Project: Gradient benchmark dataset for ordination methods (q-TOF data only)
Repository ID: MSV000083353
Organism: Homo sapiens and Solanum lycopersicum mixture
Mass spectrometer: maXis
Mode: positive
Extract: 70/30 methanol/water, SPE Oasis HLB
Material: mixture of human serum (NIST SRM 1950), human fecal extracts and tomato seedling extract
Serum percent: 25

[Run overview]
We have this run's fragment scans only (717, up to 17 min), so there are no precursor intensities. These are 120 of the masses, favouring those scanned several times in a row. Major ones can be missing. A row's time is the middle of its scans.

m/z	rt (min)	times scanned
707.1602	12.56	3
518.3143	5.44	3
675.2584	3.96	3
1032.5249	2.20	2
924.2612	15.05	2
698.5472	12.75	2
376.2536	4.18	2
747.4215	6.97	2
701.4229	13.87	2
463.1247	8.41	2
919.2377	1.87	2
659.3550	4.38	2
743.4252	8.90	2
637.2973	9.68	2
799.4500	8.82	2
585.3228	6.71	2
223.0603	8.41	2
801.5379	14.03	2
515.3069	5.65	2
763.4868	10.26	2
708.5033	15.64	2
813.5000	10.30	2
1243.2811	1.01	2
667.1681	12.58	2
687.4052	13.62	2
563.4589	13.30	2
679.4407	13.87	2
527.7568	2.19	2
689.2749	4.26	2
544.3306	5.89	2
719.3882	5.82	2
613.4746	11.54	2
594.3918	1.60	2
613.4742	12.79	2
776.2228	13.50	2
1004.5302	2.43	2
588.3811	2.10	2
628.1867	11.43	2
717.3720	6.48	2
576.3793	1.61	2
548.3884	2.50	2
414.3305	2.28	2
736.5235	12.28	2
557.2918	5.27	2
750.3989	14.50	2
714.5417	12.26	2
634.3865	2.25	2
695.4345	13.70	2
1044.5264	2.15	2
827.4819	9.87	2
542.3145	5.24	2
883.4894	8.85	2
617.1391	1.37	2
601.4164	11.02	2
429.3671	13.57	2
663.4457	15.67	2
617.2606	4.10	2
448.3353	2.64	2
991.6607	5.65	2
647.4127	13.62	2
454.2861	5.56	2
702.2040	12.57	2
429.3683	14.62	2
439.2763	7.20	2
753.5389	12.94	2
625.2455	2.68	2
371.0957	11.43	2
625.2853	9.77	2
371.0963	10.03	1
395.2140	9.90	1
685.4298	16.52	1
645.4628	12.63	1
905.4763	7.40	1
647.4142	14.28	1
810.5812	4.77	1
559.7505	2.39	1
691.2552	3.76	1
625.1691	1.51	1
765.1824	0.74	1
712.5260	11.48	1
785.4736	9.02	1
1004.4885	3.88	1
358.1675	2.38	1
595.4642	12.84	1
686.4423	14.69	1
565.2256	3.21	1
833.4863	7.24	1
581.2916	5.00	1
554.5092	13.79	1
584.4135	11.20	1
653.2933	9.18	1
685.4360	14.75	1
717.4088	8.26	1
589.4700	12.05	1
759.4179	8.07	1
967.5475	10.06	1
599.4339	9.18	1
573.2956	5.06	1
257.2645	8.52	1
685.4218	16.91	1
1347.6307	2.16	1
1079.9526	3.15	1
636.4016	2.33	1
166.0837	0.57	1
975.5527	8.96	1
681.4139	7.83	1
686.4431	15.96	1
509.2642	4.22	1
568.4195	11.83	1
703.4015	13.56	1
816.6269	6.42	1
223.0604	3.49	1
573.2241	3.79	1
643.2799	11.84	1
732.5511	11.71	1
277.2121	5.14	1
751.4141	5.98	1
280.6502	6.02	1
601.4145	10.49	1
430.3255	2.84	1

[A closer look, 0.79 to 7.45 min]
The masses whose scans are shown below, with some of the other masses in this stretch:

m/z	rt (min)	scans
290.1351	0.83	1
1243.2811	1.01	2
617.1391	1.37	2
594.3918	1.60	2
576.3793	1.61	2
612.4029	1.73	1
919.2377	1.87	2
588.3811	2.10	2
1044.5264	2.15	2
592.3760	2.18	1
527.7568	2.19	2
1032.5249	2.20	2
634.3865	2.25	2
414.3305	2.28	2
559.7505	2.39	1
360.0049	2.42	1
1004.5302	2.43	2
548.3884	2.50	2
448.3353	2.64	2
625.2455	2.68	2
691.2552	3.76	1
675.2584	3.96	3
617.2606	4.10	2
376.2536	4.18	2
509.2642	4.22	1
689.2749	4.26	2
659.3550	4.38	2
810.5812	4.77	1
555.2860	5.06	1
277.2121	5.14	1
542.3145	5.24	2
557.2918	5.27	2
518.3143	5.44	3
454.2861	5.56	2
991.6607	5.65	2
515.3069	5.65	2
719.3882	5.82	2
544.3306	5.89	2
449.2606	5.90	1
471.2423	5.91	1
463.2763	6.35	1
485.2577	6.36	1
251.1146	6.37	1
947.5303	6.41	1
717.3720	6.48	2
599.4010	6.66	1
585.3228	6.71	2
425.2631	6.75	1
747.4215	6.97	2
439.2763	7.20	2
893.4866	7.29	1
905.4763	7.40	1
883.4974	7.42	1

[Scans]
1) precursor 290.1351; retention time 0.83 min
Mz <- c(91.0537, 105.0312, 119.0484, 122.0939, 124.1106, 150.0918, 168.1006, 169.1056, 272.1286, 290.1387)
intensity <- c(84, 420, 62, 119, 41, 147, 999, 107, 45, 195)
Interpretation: C16H20NO4+; most likely C16H19NO4 as [M+H]+. No structure assigned. Confidence 0.76.
Fragment ions:
- 91.0537 = C7H7+
- 119.0484 = C8H7O+
- 124.1106 = C8H14N+
- 150.0918 = C9H12NO+
- 168.1006 = C9H14NO2+
- 272.1286 = C16H18NO3+ (loss of H2O)
- 290.1387 = C16H20NO4+ precursor
Ranked candidates for C16H19NO4 [M+H]+:
- Benzoylecgonine, CN1C2CCC1C(C(=O)O)C(OC(=O)c1ccccc1)C2 (0.23)
- Norcocaine, COC(=O)C1C2CCC(CC1OC(=O)c1ccccc1)N2 (0.08)
- not listed (0.69)

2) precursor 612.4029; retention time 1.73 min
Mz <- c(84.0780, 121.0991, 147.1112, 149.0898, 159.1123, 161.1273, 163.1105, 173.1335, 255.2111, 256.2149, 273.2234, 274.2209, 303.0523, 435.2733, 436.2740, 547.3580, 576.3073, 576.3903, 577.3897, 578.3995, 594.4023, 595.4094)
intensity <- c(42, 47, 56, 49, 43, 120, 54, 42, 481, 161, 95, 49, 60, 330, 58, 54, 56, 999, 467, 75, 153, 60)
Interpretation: Best ion formula, uncertain: C33H58NO9+. Confidence 0.66.
Fragment ions:
- 163.1105 = C11H15O+
- 173.1335 = C13H17+
- 255.2111 = C19H27+
- 273.2234 = C19H29O+
- 435.2733 = C25H39O6+
- 547.3580 = C32H51O7+
- 576.3903 = C33H54NO7+ (loss of 2 H2O)
- 594.4023 = C33H56NO8+ (loss of H2O)

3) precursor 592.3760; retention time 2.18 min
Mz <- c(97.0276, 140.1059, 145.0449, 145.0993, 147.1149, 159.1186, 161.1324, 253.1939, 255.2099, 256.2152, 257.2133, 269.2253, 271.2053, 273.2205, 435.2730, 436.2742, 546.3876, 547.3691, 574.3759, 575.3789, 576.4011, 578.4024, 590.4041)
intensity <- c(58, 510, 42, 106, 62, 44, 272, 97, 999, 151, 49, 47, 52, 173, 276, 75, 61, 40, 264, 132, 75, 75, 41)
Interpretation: C33H54NO8+; most likely C33H53NO8 as [M+H]+. No structure assigned. Confidence 0.90. Likely class: Steroids and steroid derivatives.
Fragment ions:
- 97.0276 = C5H5O2+
- 140.1059 = C8H14NO+
- 145.0993 = C11H13+
- 147.1149 = C11H15+
- 159.1186 = C12H15+
- 161.1324 = C12H17+
- 253.1939 = C19H25+
- 255.2099 = C19H27+
- 269.2253 = C20H29+
- 271.2053 = C19H27O+
- 273.2205 = C19H29O+
- 435.2730 = C25H39O6+
- 547.3691 = C32H51O7+ (loss of CH3NO)
- 574.3759 = C33H52NO7+ (loss of H2O)
Ranked candidates for C33H53NO8 [M+H]+:
- CC1CNC2(OC3CC4C5CCC6CC(OC7OC(CO)C(O)C(O)C7O)CCC6(C)C5CCC4(C)C3C2C)C(=O)C1 (in silico) (0.11)
- CC1CN=C(C(C)C2CCC3C4CC(O)C5CC(OC6OC(CO)C(O)C(O)C6O)CCC5(C)C4CCC23C)CC1=O (in silico) (0.04)
- not listed (0.85)

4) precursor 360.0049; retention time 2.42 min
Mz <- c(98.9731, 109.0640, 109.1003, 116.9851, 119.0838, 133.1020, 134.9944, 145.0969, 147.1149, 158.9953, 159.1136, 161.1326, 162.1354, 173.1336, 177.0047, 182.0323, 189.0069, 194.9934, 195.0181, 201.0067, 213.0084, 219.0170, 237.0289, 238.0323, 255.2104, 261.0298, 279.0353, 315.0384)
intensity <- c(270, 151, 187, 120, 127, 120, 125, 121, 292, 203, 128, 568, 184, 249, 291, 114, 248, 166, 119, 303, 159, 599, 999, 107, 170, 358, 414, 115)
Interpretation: Likely metal adduct ion. Confidence 0.51.

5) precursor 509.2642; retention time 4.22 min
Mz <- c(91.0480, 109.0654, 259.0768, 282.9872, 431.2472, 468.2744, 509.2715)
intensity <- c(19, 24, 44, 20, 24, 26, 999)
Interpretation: Best ion formula, uncertain: C29H42KO5+. This ion alone may not settle the call.

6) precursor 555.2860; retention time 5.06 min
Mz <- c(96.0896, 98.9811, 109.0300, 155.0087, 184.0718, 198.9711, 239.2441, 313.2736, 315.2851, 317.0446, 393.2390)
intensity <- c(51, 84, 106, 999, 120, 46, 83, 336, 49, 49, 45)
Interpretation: Tentatively the lipid LPI 16:0 (C25H49O12P, [M+H-H2O]+). Confidence 0.70.
Fragment ions:
- 109.0300 = C6H5O2+
- 155.0087 = C3H8O5P+
- 313.2736 = C19H37O3+
- 393.2390 = C19H38O6P+

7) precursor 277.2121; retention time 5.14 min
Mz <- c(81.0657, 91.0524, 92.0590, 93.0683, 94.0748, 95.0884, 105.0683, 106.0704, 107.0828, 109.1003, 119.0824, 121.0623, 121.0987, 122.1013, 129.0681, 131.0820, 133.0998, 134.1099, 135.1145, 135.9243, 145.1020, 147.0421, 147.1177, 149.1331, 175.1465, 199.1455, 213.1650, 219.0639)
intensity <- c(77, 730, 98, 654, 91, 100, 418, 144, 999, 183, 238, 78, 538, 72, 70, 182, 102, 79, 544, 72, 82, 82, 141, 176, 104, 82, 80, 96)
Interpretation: Best ion formula, uncertain: C16H30NaO2+. Confidence 0.72.
Fragment ions:
- 121.0623 = C6H10NaO+
- 147.1177 = C11H15+
- 149.1331 = C11H17+

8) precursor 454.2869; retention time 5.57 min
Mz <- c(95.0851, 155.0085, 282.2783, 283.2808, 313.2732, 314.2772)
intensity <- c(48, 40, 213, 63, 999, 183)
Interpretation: Probably LPE 16:0, C21H44NO7P, as [M+H]+. Confidence 0.84.
Fragment ions:
- 95.0851 = C7H11+
- 155.0085 = C3H8O5P+
- 282.2783 = C18H36NO+
- 313.2732 = C19H37O3+

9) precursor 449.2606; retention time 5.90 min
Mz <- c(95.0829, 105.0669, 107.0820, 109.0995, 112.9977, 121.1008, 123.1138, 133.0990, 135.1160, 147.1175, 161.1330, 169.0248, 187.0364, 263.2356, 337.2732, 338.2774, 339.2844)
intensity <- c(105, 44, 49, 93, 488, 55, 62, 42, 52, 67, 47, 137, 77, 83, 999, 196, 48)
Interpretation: Tentatively CCCCCC=CCC=CCCCCCCCC(=O)OCC(O)COP(=O)(O)OC or a related isomer (C22H41O7P, [M+H]+). Confidence 0.52. Likely class: Glycerophospholipids.
Fragment ions:
- 109.0995 = C8H13+
- 121.1008 = C9H13+
- 135.1160 = C10H15+
- 147.1175 = C11H15+
- 161.1330 = C12H17+
- 169.0248 = C4H10O5P+
- 187.0364 = C4H12O6P+
- 263.2356 = C18H31O+
- 337.2732 = C21H37O3+
Ranked candidates for C22H41O7P [M+H]+:
- CCCCCC=CCC=CCCCCCCCC(=O)OCC(O)COP(=O)(O)OC (0.26)
- CCCCCC=CCC=CCCCCCCCC(=O)OC(CO)COP(=O)(O)OC (in silico) (0.05)
- not listed (0.69)

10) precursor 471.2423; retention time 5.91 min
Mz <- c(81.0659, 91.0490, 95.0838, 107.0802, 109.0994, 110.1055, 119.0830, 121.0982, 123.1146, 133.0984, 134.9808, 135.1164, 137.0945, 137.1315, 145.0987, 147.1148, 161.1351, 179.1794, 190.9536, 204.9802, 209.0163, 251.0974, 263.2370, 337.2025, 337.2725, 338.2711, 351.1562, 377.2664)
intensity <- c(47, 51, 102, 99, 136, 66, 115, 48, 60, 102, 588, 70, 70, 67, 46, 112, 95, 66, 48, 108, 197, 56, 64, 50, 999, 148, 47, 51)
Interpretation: Elutes with scan 9, and together they fit one molecule, C22H41O7P, as [M+H]+ there and [M+Na]+ here. Tentatively CCCCCC=CCC=CCCCCCCCC(=O)OCC(O)COP(=O)(O)OC or a related isomer (C22H41O7P, [M+Na]+). Confidence 0.52.
Fragment ions:
- 134.9808 = CH5NaO4P+
- 135.1164 = C10H15+
- 179.1794 = C13H23+
- 377.2664 = C21H38NaO4+ (loss of CH3O3P)
Ranked candidates for C22H41O7P [M+Na]+:
- CCCCCC=CCC=CCCCCCCCC(=O)OCC(O)COP(=O)(O)OC (0.32)
- CCCCCC=CCC=CCCCCCCCC(=O)OC(CO)COP(=O)(O)OC (in silico) (0.06)
- not listed (0.62)

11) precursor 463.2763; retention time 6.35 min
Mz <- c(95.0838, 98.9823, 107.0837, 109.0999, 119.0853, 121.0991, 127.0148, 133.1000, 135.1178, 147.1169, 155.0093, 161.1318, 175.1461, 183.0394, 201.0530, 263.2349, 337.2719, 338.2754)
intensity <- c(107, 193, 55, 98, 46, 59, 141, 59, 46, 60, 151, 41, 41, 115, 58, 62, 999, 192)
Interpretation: Tentatively CCCCCC=CCC=CCCCCCCCC(=O)OCC(O)COP(=O)(O)OCC or a related isomer (C23H43O7P, [M+H]+). Confidence 0.52. Likely class: Glycerophospholipids.
Fragment ions:
- 95.0838 = C7H11+
- 98.9823 = H4O4P+
- 107.0837 = C8H11+
- 109.0999 = C8H13+
- 119.0853 = C9H11+
- 127.0148 = C2H8O4P+
- 133.1000 = C10H13+
- 135.1178 = C10H15+
- 147.1169 = C11H15+
- 155.0093 = C3H8O5P+
- 161.1318 = C12H17+
- 175.1461 = C13H19+
- 183.0394 = C5H12O5P+
- 263.2349 = C18H31O+
- 337.2719 = C21H37O3+
Ranked candidates for C23H43O7P [M+H]+:
- CCCCCC=CCC=CCCCCCCCC(=O)OCC(O)COP(=O)(O)OCC (0.24)
- CCCCCC=CCC=CCCCCCCCC(=O)OC(CO)COP(=O)(O)OCC (in silico) (0.05)
- not listed (0.71)

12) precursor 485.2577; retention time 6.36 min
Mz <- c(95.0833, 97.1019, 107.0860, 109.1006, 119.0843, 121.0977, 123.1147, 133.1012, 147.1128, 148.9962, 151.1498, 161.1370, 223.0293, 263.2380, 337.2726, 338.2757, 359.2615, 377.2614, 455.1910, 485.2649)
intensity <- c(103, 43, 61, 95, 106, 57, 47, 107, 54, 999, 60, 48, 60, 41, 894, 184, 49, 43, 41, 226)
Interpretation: Appears at about the same time as scan 11, and the two masses fit one molecule, C23H43O7P, as [M+H]+ there and [M+Na]+ here. Tentatively CCCCCC=CCC=CCCCCCCCC(=O)OCC(O)COP(=O)(O)OCC or a related isomer (C23H43O7P, [M+Na]+). Confidence 0.51. Likely class: Glycerophospholipids.
Fragment ions:
- 97.1019 = C7H13+
- 107.0860 = C8H11+
- 133.1012 = C10H13+
- 148.9962 = C2H7NaO4P+
- 151.1498 = C11H19+
- 263.2380 = C18H31O+
- 485.2649 = C23H43NaO7P+ precursor
Ranked candidates for C23H43O7P [M+Na]+:
- CCCCCC=CCC=CCCCCCCCC(=O)OCC(O)COP(=O)(O)OCC (0.28)
- CCCCCC=CCC=CCCCCCCCC(=O)OCC(O)COP(=O)(OC)OC (in silico) (0.07)
- CCCCCC=CCC=CCCCCCCCC(=O)OC(CO)COP(=O)(OC)OC (in silico) (0.03)
- not listed (0.62)

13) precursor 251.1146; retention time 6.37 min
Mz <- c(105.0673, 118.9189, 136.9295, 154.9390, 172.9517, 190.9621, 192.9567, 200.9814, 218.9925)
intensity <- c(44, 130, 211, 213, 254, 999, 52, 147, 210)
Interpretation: Likely inorganic or metal-containing ion. Confidence 0.80.

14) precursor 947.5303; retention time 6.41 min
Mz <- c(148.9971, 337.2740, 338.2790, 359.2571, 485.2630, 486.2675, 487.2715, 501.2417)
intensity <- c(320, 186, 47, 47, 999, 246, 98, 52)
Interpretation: Appears at about the same time as scan 11, and together they fit one molecule, C23H43O7P, as [M+H]+ there and [2M+Na]+ here. That would make the ion C46H86NaO14P2+.
Fragment ions:
- 148.9971 = C2H7NaO4P+

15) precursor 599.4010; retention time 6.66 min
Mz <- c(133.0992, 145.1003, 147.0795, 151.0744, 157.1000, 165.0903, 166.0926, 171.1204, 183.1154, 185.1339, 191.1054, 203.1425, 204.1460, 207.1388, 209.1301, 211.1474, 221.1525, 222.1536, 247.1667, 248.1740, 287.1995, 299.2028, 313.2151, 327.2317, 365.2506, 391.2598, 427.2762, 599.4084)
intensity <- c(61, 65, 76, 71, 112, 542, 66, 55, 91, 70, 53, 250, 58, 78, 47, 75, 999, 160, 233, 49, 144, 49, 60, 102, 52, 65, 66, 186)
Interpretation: Best ion formula, uncertain: C40H55O4+. Confidence 0.76. Likely class: Prenol lipids.
Fragment ions:
- 133.0992 = C10H13+
- 145.1003 = C11H13+
- 147.0795 = C10H11O+
- 151.0744 = C9H11O2+
- 157.1000 = C12H13+
- 165.0903 = C10H13O2+
- 183.1154 = C14H15+
- 185.1339 = C14H17+
- 191.1054 = C12H15O2+
- 203.1425 = C14H19O+
- 207.1388 = C13H19O2+
- 209.1301 = C16H17+
- 211.1474 = C16H19+
- 221.1525 = C14H21O2+
- 247.1667 = C16H23O2+
- 287.1995 = C19H27O2+
- 299.2028 = C20H27O2+
- 313.2151 = C21H29O2+
- 327.2317 = C22H31O2+
- 365.2506 = C25H33O2+
- 391.2598 = C27H35O2+
- 599.4084 = C40H55O4+ precursor

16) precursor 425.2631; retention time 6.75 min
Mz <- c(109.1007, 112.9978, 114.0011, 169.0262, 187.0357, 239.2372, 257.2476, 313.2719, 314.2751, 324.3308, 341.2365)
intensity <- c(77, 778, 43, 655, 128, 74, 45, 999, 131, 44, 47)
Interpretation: Tentatively CCCCCCCCCCCCCCCC(=O)OCC(O)COP(=O)(O)OC or a related isomer (C20H41O7P, [M+H]+). Confidence 0.52. Likely class: Glycerophospholipids.
Fragment ions:
- 109.1007 = C8H13+
- 169.0262 = C4H10O5P+
- 187.0357 = C4H12O6P+
- 239.2372 = C16H31O+
- 257.2476 = C16H33O2+
- 313.2719 = C19H37O3+
Ranked candidates for C20H41O7P [M+H]+:
- CCCCCCCCCCCCCCCC(=O)OCC(O)COP(=O)(O)OC (0.36)
- CCCCCCCCCCCCCCCC(=O)OC(CO)COP(=O)(O)OC (in silico) (0.05)
- not listed (0.59)

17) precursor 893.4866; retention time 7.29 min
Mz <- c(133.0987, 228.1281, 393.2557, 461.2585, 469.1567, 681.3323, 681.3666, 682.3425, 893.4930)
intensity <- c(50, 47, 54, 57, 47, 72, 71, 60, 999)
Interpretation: Best ion formula, uncertain: C44H79O14P2+. This ion alone may not settle the call. Confidence 0.70.
Fragment ions:
- 681.3323 = C28H59O14P2+
- 893.4930 = C44H79O14P2+ precursor

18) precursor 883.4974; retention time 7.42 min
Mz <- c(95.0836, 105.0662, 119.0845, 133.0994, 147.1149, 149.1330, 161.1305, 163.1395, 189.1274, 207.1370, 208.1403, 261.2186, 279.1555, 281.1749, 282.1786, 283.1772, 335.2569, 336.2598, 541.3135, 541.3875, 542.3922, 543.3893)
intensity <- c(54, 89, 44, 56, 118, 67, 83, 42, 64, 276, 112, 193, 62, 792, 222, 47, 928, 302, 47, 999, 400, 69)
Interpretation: C46H75O16+; most likely C46H74O16 as [M+H]+. No structure assigned. This scan alone may not settle the call. Confidence 0.74.
Fragment ions:
- 95.0836 = C7H11+
- 119.0845 = C9H11+
- 133.0994 = C10H13+
- 147.1149 = C11H15+
- 149.1330 = C11H17+
- 161.1305 = C12H17+
- 189.1274 = C13H17O+
- 207.1370 = C13H19O2+
- 261.2186 = C18H29O+
- 281.1749 = C16H25O4+
- 335.2569 = C21H35O3+
- 541.3135 = C32H45O7+
- 541.3875 = C34H53O5+

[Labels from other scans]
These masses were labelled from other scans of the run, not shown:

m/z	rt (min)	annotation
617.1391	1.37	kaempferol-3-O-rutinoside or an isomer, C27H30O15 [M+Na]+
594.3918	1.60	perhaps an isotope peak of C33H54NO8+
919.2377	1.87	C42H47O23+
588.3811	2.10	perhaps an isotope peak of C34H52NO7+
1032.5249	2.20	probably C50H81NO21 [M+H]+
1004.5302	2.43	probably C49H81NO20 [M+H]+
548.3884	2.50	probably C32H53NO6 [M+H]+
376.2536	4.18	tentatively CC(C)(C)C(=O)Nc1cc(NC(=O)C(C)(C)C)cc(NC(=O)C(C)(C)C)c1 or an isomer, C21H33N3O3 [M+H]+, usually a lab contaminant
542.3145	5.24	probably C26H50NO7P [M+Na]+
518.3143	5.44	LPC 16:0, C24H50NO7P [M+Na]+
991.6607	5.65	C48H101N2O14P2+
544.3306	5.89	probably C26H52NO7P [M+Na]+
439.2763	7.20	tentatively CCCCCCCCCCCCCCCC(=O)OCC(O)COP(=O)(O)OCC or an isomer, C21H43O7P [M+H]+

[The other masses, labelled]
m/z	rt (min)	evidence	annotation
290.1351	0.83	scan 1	probably C16H19NO4 [M+H]+
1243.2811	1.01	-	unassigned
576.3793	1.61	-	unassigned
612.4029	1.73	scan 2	tentatively C33H58NO9+
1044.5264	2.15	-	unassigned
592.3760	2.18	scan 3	probably C33H53NO8 [M+H]+
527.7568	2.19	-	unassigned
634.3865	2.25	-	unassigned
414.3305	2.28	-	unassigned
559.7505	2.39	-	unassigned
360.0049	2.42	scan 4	probably a metal adduct ion
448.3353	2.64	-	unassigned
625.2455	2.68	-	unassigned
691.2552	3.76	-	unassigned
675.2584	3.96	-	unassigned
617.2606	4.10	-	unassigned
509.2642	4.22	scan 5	tentatively C29H42KO5+
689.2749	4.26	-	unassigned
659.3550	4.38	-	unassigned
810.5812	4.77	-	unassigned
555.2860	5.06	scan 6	tentatively LPI 16:0, C25H49O12P [M+H-H2O]+
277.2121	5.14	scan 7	tentatively C16H30NaO2+
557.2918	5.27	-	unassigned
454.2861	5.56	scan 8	likely LPE 16:0, C21H44NO7P [M+H]+
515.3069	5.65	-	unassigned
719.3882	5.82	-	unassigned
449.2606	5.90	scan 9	tentatively CCCCCC=CCC=CCCCCCCCC(=O)OCC(O)COP(=O)(O)OC or an isomer, C22H41O7P [M+H]+
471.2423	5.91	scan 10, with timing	probably [M+Na]+ of the molecule that gives 449.2606 (tentatively CCCCCC=CCC=CCCCCCCCC(=O)OCC(O)COP(=O)(O)OC or an isomer)
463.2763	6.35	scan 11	tentatively CCCCCC=CCC=CCCCCCCCC(=O)OCC(O)COP(=O)(O)OCC or an isomer, C23H43O7P [M+H]+
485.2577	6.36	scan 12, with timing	probably [M+Na]+ of the molecule that gives 463.2763 (tentatively CCCCCC=CCC=CCCCCCCCC(=O)OCC(O)COP(=O)(O)OCC or an isomer)
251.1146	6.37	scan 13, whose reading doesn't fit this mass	unassigned
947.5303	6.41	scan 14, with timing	probably [2M+Na]+ of the molecule that gives 463.2763 (tentatively CCCCCC=CCC=CCCCCCCCC(=O)OCC(O)COP(=O)(O)OCC or an isomer)
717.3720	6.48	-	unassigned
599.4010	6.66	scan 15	tentatively C40H55O4+
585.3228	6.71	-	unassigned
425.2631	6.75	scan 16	tentatively CCCCCCCCCCCCCCCC(=O)OCC(O)COP(=O)(O)OC or an isomer, C20H41O7P [M+H]+
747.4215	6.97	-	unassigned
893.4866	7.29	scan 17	tentatively C44H79O14P2+
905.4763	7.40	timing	probably [M+Na]+ of the molecule that gives 883.4974 (C46H74O16)
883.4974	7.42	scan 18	probably C46H74O16 [M+H]+

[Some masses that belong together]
- At 5.90 min, 2 masses probably come from one molecule, tentatively CCCCCC=CCC=CCCCCCCCC(=O)OCC(O)COP(=O)(O)OC or an isomer (C22H41O7P): 449.2606 [M+H]+ and 471.2423 [M+Na]+.
- At 6.35 min, 3 masses probably come from one molecule, tentatively CCCCCC=CCC=CCCCCCCCC(=O)OCC(O)COP(=O)(O)OCC or an isomer (C23H43O7P): 463.2763 [M+H]+, 485.2577 [M+Na]+ and 947.5303 [2M+Na]+.
- At 7.42 min, 2 masses probably come from one molecule, C46H74O16: 883.4974 [M+H]+ and 905.4763 [M+Na]+.